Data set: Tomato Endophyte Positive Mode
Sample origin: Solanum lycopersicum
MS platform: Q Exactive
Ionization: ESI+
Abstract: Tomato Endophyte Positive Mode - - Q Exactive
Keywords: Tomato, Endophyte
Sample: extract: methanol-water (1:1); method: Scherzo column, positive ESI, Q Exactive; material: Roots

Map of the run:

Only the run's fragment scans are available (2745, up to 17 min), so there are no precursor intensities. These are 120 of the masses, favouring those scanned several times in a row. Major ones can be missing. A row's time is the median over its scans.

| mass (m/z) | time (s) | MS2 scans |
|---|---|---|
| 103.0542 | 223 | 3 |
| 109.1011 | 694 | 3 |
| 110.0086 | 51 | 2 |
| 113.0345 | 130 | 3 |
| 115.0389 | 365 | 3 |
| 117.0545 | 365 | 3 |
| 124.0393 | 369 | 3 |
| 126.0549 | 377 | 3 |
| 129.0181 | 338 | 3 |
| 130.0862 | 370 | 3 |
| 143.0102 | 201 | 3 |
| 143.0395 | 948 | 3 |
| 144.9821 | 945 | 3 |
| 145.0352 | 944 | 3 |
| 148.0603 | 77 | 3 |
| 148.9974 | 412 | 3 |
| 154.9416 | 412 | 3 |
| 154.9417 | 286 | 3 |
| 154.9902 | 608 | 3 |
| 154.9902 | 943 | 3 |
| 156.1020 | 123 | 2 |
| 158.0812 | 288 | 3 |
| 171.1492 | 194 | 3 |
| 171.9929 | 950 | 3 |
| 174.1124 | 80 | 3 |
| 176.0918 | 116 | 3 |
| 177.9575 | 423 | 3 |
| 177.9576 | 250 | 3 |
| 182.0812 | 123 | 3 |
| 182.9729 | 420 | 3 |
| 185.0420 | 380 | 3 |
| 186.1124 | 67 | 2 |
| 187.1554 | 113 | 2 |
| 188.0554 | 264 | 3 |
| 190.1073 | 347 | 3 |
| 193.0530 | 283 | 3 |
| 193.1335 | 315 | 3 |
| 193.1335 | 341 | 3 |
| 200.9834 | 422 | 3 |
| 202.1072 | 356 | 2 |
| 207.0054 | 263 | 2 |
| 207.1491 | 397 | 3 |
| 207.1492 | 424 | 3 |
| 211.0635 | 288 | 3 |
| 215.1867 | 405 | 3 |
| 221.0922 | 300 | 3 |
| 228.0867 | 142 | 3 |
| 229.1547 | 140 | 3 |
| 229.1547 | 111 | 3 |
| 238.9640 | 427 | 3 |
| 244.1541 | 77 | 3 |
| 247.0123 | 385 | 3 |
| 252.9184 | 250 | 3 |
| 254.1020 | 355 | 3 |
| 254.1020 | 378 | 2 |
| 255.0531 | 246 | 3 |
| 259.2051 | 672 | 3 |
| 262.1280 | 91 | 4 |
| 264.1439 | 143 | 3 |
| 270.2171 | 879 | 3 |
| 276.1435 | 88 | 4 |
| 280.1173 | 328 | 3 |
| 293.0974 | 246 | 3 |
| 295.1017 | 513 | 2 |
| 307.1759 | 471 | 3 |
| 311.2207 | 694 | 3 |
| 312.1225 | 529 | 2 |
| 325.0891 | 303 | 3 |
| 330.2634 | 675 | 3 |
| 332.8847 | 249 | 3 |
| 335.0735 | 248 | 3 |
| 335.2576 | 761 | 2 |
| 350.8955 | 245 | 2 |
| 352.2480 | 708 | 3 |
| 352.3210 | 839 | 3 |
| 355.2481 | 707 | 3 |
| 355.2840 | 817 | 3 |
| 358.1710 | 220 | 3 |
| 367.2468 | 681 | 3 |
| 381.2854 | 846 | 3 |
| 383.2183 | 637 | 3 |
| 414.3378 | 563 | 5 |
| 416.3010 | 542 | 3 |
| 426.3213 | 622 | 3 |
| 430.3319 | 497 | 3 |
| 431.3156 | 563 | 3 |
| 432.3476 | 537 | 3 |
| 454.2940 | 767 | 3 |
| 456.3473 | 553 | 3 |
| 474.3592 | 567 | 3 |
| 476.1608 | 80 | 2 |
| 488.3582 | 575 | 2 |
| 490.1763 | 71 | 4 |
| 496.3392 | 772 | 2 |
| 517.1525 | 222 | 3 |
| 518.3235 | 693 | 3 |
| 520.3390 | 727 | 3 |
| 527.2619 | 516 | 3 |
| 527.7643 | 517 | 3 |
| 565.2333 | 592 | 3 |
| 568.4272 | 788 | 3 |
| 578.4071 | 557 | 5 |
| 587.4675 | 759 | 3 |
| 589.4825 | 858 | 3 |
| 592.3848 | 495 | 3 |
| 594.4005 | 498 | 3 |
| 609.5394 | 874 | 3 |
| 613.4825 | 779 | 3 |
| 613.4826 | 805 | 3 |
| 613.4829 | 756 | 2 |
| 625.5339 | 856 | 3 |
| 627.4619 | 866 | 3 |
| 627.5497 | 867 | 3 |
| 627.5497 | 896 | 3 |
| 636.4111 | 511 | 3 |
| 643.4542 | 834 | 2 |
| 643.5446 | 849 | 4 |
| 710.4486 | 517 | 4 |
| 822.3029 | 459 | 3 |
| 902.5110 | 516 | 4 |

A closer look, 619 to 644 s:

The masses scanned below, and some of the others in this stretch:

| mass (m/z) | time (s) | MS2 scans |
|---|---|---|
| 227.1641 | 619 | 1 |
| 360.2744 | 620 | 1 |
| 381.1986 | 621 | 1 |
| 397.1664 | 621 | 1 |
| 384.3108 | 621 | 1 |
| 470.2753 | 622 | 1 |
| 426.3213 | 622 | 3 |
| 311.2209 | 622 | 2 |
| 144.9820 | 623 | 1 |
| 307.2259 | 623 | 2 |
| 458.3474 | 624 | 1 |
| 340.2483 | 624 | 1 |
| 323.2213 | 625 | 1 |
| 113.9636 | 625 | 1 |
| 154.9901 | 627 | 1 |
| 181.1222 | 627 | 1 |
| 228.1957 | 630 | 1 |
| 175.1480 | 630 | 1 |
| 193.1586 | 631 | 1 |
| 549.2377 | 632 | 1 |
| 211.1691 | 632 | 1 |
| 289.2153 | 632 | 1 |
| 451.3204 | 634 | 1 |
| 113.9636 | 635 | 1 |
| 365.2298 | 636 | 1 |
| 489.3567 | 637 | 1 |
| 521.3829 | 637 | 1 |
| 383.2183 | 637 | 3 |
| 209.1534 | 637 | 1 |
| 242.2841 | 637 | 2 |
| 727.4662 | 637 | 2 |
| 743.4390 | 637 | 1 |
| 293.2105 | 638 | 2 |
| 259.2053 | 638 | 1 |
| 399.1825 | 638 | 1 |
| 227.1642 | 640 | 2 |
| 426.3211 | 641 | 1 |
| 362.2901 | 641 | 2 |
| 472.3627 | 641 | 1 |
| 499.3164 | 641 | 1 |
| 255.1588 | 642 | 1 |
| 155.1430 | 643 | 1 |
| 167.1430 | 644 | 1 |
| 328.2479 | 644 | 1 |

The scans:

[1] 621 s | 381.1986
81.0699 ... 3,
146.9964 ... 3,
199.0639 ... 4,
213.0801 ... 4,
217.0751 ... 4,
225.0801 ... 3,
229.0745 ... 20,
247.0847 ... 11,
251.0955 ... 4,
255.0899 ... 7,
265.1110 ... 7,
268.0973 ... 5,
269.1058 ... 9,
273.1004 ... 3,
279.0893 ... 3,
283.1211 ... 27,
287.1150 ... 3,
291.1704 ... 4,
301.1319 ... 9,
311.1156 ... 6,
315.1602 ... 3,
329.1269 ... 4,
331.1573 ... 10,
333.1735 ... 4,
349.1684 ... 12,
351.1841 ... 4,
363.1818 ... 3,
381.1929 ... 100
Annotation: Low-mass fragments fit 81.0699 C6H9+.

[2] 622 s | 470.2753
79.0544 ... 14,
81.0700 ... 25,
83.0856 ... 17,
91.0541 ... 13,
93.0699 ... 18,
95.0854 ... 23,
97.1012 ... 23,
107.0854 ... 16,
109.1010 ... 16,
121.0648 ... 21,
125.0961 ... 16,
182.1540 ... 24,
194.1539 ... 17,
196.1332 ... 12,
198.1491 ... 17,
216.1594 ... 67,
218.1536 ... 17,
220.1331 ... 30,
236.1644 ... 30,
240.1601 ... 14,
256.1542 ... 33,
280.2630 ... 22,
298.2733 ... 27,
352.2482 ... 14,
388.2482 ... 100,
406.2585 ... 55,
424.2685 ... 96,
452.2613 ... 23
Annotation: Ion formula C24H40NO8+; adduct and structure open. Estimated probability 0.91.
Assigned peaks: 424.2685: C23H38NO6+ (CH2O2 lost); 406.2585: C23H36NO5+ (CH2O2 + H2O lost); 388.2482: C23H34NO4+; 352.2482: C20H34NO4+ (C4H6O4 lost); 298.2733: C18H36NO2+ (C6H4O6 lost); 280.2630: C18H34NO+ (C6H6O7 lost); 256.1542: C13H22NO4+; 240.1601: C13H22NO3+; 236.1644: C14H22NO2+; 220.1331: C13H18NO2+; 218.1536: C14H20NO+; 216.1594: C11H22NO3+; 198.1491: C11H20NO2+; 196.1332: C11H18NO2+; 194.1539: C12H20NO+; 182.1540: C11H20NO+; 125.0961: C8H13O+; 121.0648: C8H9O+; 109.1010: C8H13+; 107.0854: C8H11+; 97.1012: C7H13+; 95.0854: C7H11+; 93.0699: C7H9+; 91.0541: C7H7+; 83.0856: C6H11+; 81.0700: C6H9+; 79.0544: C6H7+

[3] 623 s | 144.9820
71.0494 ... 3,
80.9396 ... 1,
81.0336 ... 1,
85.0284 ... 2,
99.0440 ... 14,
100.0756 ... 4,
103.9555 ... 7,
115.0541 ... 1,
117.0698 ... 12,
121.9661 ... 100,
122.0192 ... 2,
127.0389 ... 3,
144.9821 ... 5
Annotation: Likely inorganic or metal-containing ion. This scan alone may not settle the call. Estimated probability 0.78.

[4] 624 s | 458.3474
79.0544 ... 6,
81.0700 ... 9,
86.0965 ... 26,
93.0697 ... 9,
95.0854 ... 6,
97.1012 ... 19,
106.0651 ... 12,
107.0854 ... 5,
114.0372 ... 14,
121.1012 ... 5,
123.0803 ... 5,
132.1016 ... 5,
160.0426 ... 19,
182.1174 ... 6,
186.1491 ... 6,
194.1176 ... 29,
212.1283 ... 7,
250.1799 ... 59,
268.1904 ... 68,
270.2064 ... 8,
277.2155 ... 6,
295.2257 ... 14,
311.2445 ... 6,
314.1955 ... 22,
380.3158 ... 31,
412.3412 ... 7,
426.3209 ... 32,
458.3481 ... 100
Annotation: Level 4: C25H47NO6 | [M+H]+.
Assigned peaks: 458.3481: C25H48NO6+ (precursor); 426.3209: C24H44NO5+ (CH4O lost); 412.3412: C24H46NO4+ (CH2O2 lost); 380.3158: C23H42NO3+ (C2H6O3 lost); 314.1955: C16H28NO5+ (C9H20O lost); 295.2257: C18H31O3+ (C7H17NO3 lost); 270.2064: C15H28NO3+ (C10H20O3 lost); 268.1904: C15H26NO3+ (C10H22O3 lost); 250.1799: C15H24NO2+; 212.1283: C11H18NO3+; 194.1176: C11H16NO2+; 186.1491: C10H20NO2+; 182.1174: C10H16NO2+; 132.1016: C6H14NO2+; 123.0803: C8H11O+; 121.1012: C9H13+; 107.0854: C8H11+; 106.0651: C7H8N+; 97.1012: C7H13+; 95.0854: C7H11+; 93.0697: C7H9+; 86.0965: C5H12N+; 81.0700: C6H9+; 79.0544: C6H7+

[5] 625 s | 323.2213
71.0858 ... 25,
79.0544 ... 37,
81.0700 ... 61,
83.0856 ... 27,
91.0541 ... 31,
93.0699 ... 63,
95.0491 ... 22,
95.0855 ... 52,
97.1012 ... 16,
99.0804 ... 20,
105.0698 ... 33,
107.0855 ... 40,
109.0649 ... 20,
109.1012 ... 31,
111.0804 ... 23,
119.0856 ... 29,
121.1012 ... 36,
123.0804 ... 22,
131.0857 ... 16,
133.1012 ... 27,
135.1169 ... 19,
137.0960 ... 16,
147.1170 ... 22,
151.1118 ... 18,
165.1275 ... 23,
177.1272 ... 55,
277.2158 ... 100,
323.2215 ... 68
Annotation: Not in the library, but it fragments like FA 18:3;O offset by +27.9949 = +CO. (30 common, 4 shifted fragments) That gives C19H30O4 ([M+H]+). The link is tentative.
Assigned peaks: 323.2215: C19H31O4+ (precursor); 277.2158: C18H29O2+ (CH2O2 lost); 177.1272: C12H17O+ (C7H14O3 lost); 165.1275: C11H17O+ (C8H14O3 lost); 151.1118: C10H15O+ (C9H16O3 lost); 147.1170: C11H15+ (C8H16O4 lost); 137.0960: C9H13O+ (C10H18O3 lost); 135.1169: C10H15+ (C9H16O4 lost); 133.1012: C10H13+ (C9H18O4 lost); 131.0857: C10H11+ (C9H20O4 lost); 123.0804: C8H11O+; 121.1012: C9H13+; 119.0856: C9H11+; 111.0804: C7H11O+; 109.1012: C8H13+; 109.0649: C7H9O+; 107.0855: C8H11+; 105.0698: C8H9+; 99.0804: C6H11O+; 97.1012: C7H13+; 95.0855: C7H11+; 95.0491: C6H7O+; 93.0699: C7H9+; 91.0541: C7H7+; 83.0856: C6H11+; 81.0700: C6H9+; 79.0544: C6H7+; 71.0858: C5H11+

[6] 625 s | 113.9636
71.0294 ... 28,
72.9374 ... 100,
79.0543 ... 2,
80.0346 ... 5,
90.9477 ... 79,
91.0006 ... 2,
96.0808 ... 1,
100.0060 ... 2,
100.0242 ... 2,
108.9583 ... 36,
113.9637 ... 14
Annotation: Reads as iron adduct ion (FeC2H4NO+). Estimated probability 0.97.

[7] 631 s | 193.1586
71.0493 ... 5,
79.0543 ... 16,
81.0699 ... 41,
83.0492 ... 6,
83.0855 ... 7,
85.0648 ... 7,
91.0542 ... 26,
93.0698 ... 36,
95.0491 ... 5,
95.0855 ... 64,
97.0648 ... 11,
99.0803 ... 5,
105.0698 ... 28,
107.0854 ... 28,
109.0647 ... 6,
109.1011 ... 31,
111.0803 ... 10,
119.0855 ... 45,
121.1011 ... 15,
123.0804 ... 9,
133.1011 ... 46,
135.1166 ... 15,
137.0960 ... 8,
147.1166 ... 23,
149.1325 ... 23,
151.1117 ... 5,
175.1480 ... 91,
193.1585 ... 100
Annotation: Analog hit: 12-Hydroxy lauric acid | O=C(O)CCCCCCCCCCCO | [M+H-2H2O]+ | delta +12.0000 | +C. 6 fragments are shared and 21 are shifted. Ion formula C13H21O+. The scaffold is a hypothesis.
Assigned peaks: 193.1585: C13H21O+ (precursor); 175.1480: C13H19+ (H2O lost); 151.1117: C10H15O+ (C3H6 lost); 149.1325: C11H17+ (C2H4O lost); 147.1166: C11H15+ (C2H6O lost); 137.0960: C9H13O+ (C4H8 lost); 135.1166: C10H15+ (C3H6O lost); 133.1011: C10H13+ (C3H8O lost); 123.0804: C8H11O+ (C5H10 lost); 121.1011: C9H13+ (C4H8O lost); 119.0855: C9H11+ (C4H10O lost); 111.0803: C7H11O+ (C6H10 lost); 109.1011: C8H13+ (C5H8O lost); 109.0647: C7H9O+ (C6H12 lost); 107.0854: C8H11+ (C5H10O lost); 105.0698: C8H9+ (C5H12O lost); 99.0803: C6H11O+ (C7H10 lost); 97.0648: C6H9O+ (C7H12 lost); 95.0855: C7H11+ (C6H10O lost); 95.0491: C6H7O+ (C7H14 lost); 93.0698: C7H9+ (C6H12O lost); 91.0542: C7H7+ (C6H14O lost); 85.0648: C5H9O+ (C8H12 lost); 83.0855: C6H11+ (C7H10O lost); 83.0492: C5H7O+ (C8H14 lost); 81.0699: C6H9+ (C7H12O lost); 79.0543: C6H7+ (C7H14O lost); 71.0493: C4H7O+ (C9H14 lost)

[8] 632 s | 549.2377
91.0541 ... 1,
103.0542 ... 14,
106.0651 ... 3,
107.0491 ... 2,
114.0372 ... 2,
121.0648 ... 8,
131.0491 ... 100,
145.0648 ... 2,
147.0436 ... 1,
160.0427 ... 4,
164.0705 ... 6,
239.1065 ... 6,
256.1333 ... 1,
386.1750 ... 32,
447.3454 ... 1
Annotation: Likely formula C34H32N2O5 ([M+H]+, ion C34H33N2O5+). Estimated probability 0.93.
Assigned peaks: 386.1750: C25H24NO3+ (C9H9NO2 lost); 239.1065: C16H15O2+; 164.0705: C9H10NO2+; 131.0491: C9H7O+; 121.0648: C8H9O+; 103.0542: C8H7+

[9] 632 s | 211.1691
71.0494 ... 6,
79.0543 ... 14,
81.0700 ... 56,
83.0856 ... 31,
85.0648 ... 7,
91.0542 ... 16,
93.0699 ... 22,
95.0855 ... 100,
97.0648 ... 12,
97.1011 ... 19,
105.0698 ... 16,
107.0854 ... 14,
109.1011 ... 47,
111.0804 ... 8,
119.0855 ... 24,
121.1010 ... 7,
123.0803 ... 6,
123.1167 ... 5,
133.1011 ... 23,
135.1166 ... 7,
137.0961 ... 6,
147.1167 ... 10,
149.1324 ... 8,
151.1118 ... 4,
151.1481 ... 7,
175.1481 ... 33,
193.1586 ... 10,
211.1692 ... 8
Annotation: Probably FA 13:1;O, C13H24O3, as [M+H-H2O]+. Estimated probability 0.73.
Assigned peaks: 211.1692: C13H23O2+ (precursor); 193.1586: C13H21O+ (H2O lost); 175.1481: C13H19+ (2 H2O lost); 151.1481: C11H19+ (C2H4O2 lost); 149.1324: C11H17+ (C2H6O2 lost); 147.1167: C11H15+; 137.0961: C9H13O+ (C4H10O lost); 135.1166: C10H15+ (C3H8O2 lost); 133.1011: C10H13+; 123.1167: C9H15+ (C4H8O2 lost); 123.0803: C8H11O+ (C5H12O lost); 121.1010: C9H13+ (C4H10O2 lost); 111.0804: C7H11O+ (C6H12O lost); 109.1011: C8H13+ (C5H10O2 lost); 107.0854: C8H11+ (C5H12O2 lost); 105.0698: C8H9+; 97.1011: C7H13+ (C6H10O2 lost); 97.0648: C6H9O+ (C7H14O lost); 95.0855: C7H11+ (C6H12O2 lost); 93.0699: C7H9+ (C6H14O2 lost); 91.0542: C7H7+; 85.0648: C5H9O+ (C8H14O lost); 83.0856: C6H11+ (C7H12O2 lost); 81.0700: C6H9+ (C7H14O2 lost); 79.0543: C6H7+ (C7H16O2 lost); 71.0494: C4H7O+ (C9H16O lost)

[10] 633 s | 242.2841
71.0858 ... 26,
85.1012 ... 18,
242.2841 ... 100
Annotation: Ion formula C16H36N+; adduct and structure open. Estimated probability 1.00.
Assigned peaks: 242.2841: C16H36N+ (precursor); 85.1012: C6H13+ (C10H23N lost); 71.0858: C5H11+ (C11H25N lost)

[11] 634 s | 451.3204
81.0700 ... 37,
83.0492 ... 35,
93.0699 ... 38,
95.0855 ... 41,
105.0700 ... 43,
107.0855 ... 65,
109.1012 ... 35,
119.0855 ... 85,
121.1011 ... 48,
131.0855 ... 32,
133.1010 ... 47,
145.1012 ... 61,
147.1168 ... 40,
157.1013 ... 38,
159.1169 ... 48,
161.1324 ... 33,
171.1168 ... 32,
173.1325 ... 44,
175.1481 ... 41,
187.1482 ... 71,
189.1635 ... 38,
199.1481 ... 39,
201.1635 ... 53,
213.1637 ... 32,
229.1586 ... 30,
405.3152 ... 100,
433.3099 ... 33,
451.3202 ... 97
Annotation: Ion formula C30H43O3+; adduct and structure open. Estimated probability 1.00.
Assigned peaks: 451.3202: C30H43O3+ (precursor); 433.3099: C30H41O2+ (H2O lost); 405.3152: C29H41O+ (CH2O2 lost); 229.1586: C16H21O+; 213.1637: C16H21+; 201.1635: C15H21+; 199.1481: C15H19+; 189.1635: C14H21+; 187.1482: C14H19+; 175.1481: C13H19+; 173.1325: C13H17+; 171.1168: C13H15+; 161.1324: C12H17+; 159.1169: C12H15+; 157.1013: C12H13+; 147.1168: C11H15+; 145.1012: C11H13+; 133.1010: C10H13+; 131.0855: C10H11+; 121.1011: C9H13+; 119.0855: C9H11+; 109.1012: C8H13+; 107.0855: C8H11+; 105.0700: C8H9+; 95.0855: C7H11+; 93.0699: C7H9+; 83.0492: C5H7O+; 81.0700: C6H9+

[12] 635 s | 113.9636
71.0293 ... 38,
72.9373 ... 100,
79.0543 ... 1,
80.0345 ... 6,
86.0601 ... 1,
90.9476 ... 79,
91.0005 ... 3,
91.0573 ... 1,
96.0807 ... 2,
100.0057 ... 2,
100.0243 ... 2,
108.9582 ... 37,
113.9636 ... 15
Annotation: Reads as iron adduct ion (FeC2H4NO+). Estimated probability 0.97.

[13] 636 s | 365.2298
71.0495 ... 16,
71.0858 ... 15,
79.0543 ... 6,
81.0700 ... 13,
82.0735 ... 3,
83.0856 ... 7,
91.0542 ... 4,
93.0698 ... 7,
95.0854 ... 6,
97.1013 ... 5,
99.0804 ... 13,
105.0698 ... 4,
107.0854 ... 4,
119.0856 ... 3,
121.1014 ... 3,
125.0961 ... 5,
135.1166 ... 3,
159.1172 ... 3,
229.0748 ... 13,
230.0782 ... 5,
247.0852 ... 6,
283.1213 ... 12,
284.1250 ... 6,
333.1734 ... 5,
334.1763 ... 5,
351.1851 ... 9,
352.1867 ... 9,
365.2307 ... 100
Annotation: Ion formula probably C21H33O5+. This scan alone may not settle the call. Estimated probability 0.66.
Assigned peaks: 365.2307: C21H33O5+ (precursor); 159.1172: C12H15+; 135.1166: C10H15+; 125.0961: C8H13O+; 121.1014: C9H13+; 119.0856: C9H11+; 107.0854: C8H11+; 105.0698: C8H9+; 99.0804: C6H11O+; 97.1013: C7H13+; 95.0854: C7H11+; 93.0698: C7H9+; 91.0542: C7H7+; 83.0856: C6H11+; 81.0700: C6H9+; 79.0543: C6H7+; 71.0858: C5H11+; 71.0495: C4H7O+

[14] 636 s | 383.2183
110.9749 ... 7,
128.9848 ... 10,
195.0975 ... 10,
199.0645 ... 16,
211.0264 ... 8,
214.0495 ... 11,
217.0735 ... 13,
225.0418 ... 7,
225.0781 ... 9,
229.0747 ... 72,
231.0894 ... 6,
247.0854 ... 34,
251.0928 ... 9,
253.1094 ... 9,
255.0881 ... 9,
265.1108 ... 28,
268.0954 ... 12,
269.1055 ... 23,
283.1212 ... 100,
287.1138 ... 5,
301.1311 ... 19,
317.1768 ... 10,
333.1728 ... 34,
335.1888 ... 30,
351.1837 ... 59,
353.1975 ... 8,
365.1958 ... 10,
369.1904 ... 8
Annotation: Ion formula probably C19H36KO5+. Another ion of the same compound would help confirm this. Some main peaks are unassigned, so the spectrum may be mixed.

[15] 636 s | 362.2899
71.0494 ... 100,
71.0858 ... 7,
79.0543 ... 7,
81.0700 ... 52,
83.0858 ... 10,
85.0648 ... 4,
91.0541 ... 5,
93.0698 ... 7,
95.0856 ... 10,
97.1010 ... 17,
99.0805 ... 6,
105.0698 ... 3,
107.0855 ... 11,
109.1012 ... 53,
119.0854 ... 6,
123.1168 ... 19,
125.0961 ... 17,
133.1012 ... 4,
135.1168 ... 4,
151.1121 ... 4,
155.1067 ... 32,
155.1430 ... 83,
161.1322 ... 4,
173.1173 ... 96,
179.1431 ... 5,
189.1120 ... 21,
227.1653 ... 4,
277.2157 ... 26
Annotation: A weak lead: FA 19:1;O3, C19H36O5, [M+NH4]+. Estimated probability 0.65.
Assigned peaks: 277.2157: C18H29O2+; 189.1120: C9H17O4+ (C10H23NO lost); 179.1431: C12H19O+; 173.1173: C9H17O3+ (C10H23NO2 lost); 161.1322: C12H17+; 155.1430: C10H19O+; 155.1067: C9H15O2+; 151.1121: C10H15O+; 135.1168: C10H15+; 133.1012: C10H13+; 125.0961: C8H13O+; 123.1168: C9H15+; 119.0854: C9H11+; 109.1012: C8H13+; 107.0855: C8H11+; 99.0805: C6H11O+; 97.1010: C7H13+; 95.0856: C7H11+; 93.0698: C7H9+; 91.0541: C7H7+; 85.0648: C5H9O+; 83.0858: C6H11+; 81.0700: C6H9+; 79.0543: C6H7+; 71.0858: C5H11+; 71.0494: C4H7O+

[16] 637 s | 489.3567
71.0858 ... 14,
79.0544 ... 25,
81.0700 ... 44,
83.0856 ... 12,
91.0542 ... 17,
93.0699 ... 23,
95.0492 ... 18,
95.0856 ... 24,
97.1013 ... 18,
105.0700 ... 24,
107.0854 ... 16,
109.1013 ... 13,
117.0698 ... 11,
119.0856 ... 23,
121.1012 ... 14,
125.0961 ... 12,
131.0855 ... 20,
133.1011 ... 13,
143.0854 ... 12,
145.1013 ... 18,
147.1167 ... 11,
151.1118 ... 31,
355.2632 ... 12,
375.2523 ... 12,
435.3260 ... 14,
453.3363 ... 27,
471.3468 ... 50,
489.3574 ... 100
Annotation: Ion formula C30H49O5+; adduct and structure open. Estimated probability 0.99.
Assigned peaks: 489.3574: C30H49O5+ (precursor); 471.3468: C30H47O4+ (H2O lost); 453.3363: C30H45O3+ (2 H2O lost); 435.3260: C30H43O2+ (3 H2O lost); 375.2523: C23H35O4+ (C7H14O lost); 355.2632: C24H35O2+ (C6H14O3 lost); 151.1118: C10H15O+; 147.1167: C11H15+; 145.1013: C11H13+; 143.0854: C11H11+; 133.1011: C10H13+; 131.0855: C10H11+; 125.0961: C8H13O+; 121.1012: C9H13+; 119.0856: C9H11+; 117.0698: C9H9+; 109.1013: C8H13+; 107.0854: C8H11+; 105.0700: C8H9+; 97.1013: C7H13+; 95.0856: C7H11+; 95.0492: C6H7O+; 93.0699: C7H9+; 91.0542: C7H7+; 83.0856: C6H11+; 81.0700: C6H9+; 79.0544: C6H7+; 71.0858: C5H11+

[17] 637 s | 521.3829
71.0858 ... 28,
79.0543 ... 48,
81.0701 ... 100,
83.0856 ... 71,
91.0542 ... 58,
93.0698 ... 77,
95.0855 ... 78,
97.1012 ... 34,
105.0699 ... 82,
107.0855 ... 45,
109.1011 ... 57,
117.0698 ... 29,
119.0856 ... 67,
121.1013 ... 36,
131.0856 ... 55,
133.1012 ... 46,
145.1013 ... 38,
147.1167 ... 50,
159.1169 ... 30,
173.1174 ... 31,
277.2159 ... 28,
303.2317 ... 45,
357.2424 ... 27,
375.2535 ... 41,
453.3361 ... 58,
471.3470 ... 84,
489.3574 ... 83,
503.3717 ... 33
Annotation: Likely formula C31H52O6 ([M+H]+, ion C31H53O6+). Estimated probability 0.73.
Assigned peaks: 503.3717: C31H51O5+ (H2O lost); 489.3574: C30H49O5+ (CH4O lost); 471.3470: C30H47O4+; 453.3361: C30H45O3+; 375.2535: C23H35O4+ (C8H18O2 lost); 303.2317: C20H31O2+; 277.2159: C18H29O2+; 173.1174: C9H17O3+; 159.1169: C12H15+; 147.1167: C11H15+; 145.1013: C11H13+; 133.1012: C10H13+; 131.0856: C10H11+; 121.1013: C9H13+; 119.0856: C9H11+; 117.0698: C9H9+; 109.1011: C8H13+; 107.0855: C8H11+; 105.0699: C8H9+; 97.1012: C7H13+; 95.0855: C7H11+; 93.0698: C7H9+; 91.0542: C7H7+; 83.0856: C6H11+; 81.0701: C6H9+; 79.0543: C6H7+; 71.0858: C5H11+

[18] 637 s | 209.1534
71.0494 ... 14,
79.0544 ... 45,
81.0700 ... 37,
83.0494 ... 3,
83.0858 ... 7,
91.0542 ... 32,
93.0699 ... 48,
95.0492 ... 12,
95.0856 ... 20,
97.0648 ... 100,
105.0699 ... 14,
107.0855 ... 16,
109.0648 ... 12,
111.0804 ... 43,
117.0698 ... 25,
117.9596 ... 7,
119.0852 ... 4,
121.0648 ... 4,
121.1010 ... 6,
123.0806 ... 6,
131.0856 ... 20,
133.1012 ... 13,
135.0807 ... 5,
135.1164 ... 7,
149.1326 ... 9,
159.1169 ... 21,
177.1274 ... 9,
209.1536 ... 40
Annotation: Ion formula C13H21O2+; adduct and structure open. Estimated probability 1.00.
Assigned peaks: 209.1536: C13H21O2+ (precursor); 177.1274: C12H17O+ (CH4O lost); 159.1169: C12H15+; 149.1326: C11H17+ (C2H4O2 lost); 135.1164: C10H15+ (C3H6O2 lost); 135.0807: C9H11O+ (C4H10O lost); 133.1012: C10H13+ (C3H8O2 lost); 131.0856: C10H11+; 123.0806: C8H11O+ (C5H10O lost); 121.1010: C9H13+ (C4H8O2 lost); 111.0804: C7H11O+ (C6H10O lost); 109.0648: C7H9O+ (C6H12O lost); 107.0855: C8H11+ (C5H10O2 lost); 105.0699: C8H9+ (C5H12O2 lost); 97.0648: C6H9O+ (C7H12O lost); 95.0856: C7H11+ (C6H10O2 lost); 95.0492: C6H7O+ (C7H14O lost); 93.0699: C7H9+ (C6H12O2 lost); 91.0542: C7H7+ (C6H14O2 lost); 83.0858: C6H11+ (C7H10O2 lost); 81.0700: C6H9+ (C7H12O2 lost); 79.0544: C6H7+ (C7H14O2 lost); 71.0494: C4H7O+ (C9H14O lost)

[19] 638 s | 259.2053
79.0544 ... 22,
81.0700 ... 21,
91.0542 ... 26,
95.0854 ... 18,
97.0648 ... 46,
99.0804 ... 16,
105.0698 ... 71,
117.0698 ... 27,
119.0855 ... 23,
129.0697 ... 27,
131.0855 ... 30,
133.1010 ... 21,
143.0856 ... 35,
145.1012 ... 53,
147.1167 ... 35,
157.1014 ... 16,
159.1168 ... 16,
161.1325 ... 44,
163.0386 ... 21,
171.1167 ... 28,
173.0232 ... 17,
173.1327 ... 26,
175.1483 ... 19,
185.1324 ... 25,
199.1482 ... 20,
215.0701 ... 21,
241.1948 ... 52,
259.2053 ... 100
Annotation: Ion formula C18H27O+; adduct and structure open. Estimated probability 1.00.
Assigned peaks: 259.2053: C18H27O+ (precursor); 241.1948: C18H25+ (H2O lost); 199.1482: C15H19+ (C3H8O lost); 185.1324: C14H17+ (C4H10O lost); 175.1483: C13H19+ (C5H8O lost); 173.1327: C13H17+ (C5H10O lost); 171.1167: C13H15+ (C5H12O lost); 161.1325: C12H17+ (C6H10O lost); 159.1168: C12H15+ (C6H12O lost); 157.1014: C12H13+ (C6H14O lost); 147.1167: C11H15+ (C7H12O lost); 145.1012: C11H13+ (C7H14O lost); 143.0856: C11H11+ (C7H16O lost); 133.1010: C10H13+ (C8H14O lost); 131.0855: C10H11+ (C8H16O lost); 129.0697: C10H9+ (C8H18O lost); 119.0855: C9H11+ (C9H16O lost); 117.0698: C9H9+ (C9H18O lost); 105.0698: C8H9+ (C10H18O lost); 99.0804: C6H11O+ (C12H16 lost); 97.0648: C6H9O+ (C12H18 lost); 95.0854: C7H11+ (C11H16O lost); 91.0542: C7H7+ (C11H20O lost); 81.0700: C6H9+ (C12H18O lost); 79.0544: C6H7+ (C12H20O lost)

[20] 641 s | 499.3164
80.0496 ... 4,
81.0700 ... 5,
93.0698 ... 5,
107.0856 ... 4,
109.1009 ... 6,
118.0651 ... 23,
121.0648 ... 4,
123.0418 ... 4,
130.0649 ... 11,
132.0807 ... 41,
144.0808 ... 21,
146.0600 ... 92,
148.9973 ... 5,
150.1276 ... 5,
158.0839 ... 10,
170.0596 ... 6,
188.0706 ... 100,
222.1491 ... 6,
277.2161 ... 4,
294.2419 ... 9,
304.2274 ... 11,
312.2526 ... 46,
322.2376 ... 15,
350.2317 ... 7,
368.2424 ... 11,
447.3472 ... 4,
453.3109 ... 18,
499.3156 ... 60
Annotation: Likely formula C29H42N2O5 ([M+H]+, ion C29H43N2O5+). Estimated probability 0.93.
Assigned peaks: 499.3156: C29H43N2O5+ (precursor); 453.3109: C28H41N2O3+ (CH2O2 lost); 368.2424: C20H34NO5+ (C9H9N lost); 350.2317: C20H32NO4+ (C9H11NO lost); 322.2376: C19H32NO3+ (C10H11NO2 lost); 312.2526: C18H34NO3+ (C11H9NO2 lost); 304.2274: C19H30NO2+ (C10H13NO3 lost); 294.2419: C18H32NO2+; 277.2161: C18H29O2+; 222.1491: C13H20NO2+; 188.0706: C11H10NO2+; 170.0596: C11H8NO+; 158.0839: C10H10N2+•; 150.1276: C10H16N+; 146.0600: C9H8NO+; 144.0808: C10H10N+; 132.0807: C9H10N+; 130.0649: C9H8N+; 121.0648: C8H9O+; 118.0651: C8H8N+; 109.1009: C8H13+; 107.0856: C8H11+; 93.0698: C7H9+; 81.0700: C6H9+; 80.0496: C5H6N+

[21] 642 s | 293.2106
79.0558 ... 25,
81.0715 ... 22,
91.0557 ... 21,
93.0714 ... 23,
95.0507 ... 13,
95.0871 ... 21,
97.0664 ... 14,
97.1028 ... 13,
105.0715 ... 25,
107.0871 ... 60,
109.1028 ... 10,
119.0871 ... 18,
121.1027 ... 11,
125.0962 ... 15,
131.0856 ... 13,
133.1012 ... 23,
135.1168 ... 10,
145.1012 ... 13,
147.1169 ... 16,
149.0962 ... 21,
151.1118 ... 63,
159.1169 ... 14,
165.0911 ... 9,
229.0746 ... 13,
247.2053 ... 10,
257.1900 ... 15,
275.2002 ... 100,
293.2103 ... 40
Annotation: Ion formula C18H29O3+; adduct and structure open. This scan alone may not settle the call. Estimated probability 0.98.
Assigned peaks: 293.2103: C18H29O3+ (precursor); 275.2002: C18H27O2+ (H2O lost); 257.1900: C18H25O+ (2 H2O lost); 247.2053: C17H27O+ (CH2O2 lost); 165.0911: C10H13O2+ (C8H16O lost); 159.1169: C12H15+ (C6H14O3 lost); 151.1118: C10H15O+ (C8H14O2 lost); 149.0962: C10H13O+ (C8H16O2 lost); 147.1169: C11H15+ (C7H14O3 lost); 145.1012: C11H13+ (C7H16O3 lost); 135.1168: C10H15+ (C8H14O3 lost); 133.1012: C10H13+ (C8H16O3 lost); 131.0856: C10H11+ (C8H18O3 lost); 125.0962: C8H13O+ (C10H16O2 lost)

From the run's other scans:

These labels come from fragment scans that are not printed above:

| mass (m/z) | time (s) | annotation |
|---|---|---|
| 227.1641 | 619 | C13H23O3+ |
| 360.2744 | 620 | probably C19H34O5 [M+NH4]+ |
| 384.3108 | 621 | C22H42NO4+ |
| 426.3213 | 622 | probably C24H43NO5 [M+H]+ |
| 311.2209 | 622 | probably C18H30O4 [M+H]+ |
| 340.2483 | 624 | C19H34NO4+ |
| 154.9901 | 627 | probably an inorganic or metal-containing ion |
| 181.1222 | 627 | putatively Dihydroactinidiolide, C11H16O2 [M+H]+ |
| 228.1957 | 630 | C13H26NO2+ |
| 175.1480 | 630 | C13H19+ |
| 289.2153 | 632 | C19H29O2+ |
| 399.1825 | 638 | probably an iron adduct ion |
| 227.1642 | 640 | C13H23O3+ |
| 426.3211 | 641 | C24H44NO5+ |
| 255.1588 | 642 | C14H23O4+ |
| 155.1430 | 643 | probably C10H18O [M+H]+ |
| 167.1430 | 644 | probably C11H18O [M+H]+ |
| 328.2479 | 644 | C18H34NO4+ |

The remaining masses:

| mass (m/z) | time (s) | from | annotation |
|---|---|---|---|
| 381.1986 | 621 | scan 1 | unassigned |
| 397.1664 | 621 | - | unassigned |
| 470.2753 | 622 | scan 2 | C24H40NO8+ |
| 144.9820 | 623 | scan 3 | probably an inorganic or metal-containing ion |
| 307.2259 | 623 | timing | probably [M+H-2H2O]+ of the molecule that gives 360.2744 (C19H34O5) |
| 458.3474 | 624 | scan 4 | probably C25H47NO6 [M+H]+ |
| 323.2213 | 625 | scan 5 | probably C19H30O4 [M+H]+ |
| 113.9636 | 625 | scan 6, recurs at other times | probably an iron adduct ion (perhaps background, or a peak's tail) |
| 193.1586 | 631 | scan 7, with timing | probably [M+H-2H2O]+ of the molecule that gives 211.1691 (likely FA 13:1;O) |
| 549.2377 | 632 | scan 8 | probably C34H32N2O5 [M+H]+ |
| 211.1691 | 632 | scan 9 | likely FA 13:1;O, C13H24O3 [M+H-H2O]+ |
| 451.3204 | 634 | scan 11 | C30H43O3+ |
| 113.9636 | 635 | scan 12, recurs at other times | probably an iron adduct ion (perhaps background, or a peak's tail) |
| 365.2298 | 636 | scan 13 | tentatively C21H33O5+ |
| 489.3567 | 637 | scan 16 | C30H49O5+ |
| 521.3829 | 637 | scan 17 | probably C31H52O6 [M+H]+ |
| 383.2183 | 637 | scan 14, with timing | probably [M+K]+ of the molecule that gives 362.2901 (tentatively FA 19:1;O3) |
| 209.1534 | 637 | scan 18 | C13H21O2+ |
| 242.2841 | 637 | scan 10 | C16H36N+ |
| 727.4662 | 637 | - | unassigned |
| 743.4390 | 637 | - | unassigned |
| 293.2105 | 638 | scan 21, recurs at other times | probably C18H29O3+ (perhaps background, or a peak's tail) |
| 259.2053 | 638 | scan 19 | C18H27O+ |
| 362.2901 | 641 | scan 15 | tentatively FA 19:1;O3, C19H36O5 [M+NH4]+ |
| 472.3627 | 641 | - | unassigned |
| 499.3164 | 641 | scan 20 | probably C29H42N2O5 [M+H]+ |

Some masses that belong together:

- At 620 s, 2 masses probably come from one molecule, C19H34O5: 360.2744 [M+NH4]+ and 307.2259 [M+H-2H2O]+.
- At 632 s, 2 masses probably come from one molecule, likely FA 13:1;O (C13H24O3): 211.1691 [M+H-H2O]+ and 193.1586 [M+H-2H2O]+.
- At 641 s, 2 masses probably come from one molecule, tentatively FA 19:1;O3 (C19H36O5): 362.2901 [M+NH4]+ and 383.2183 [M+K]+.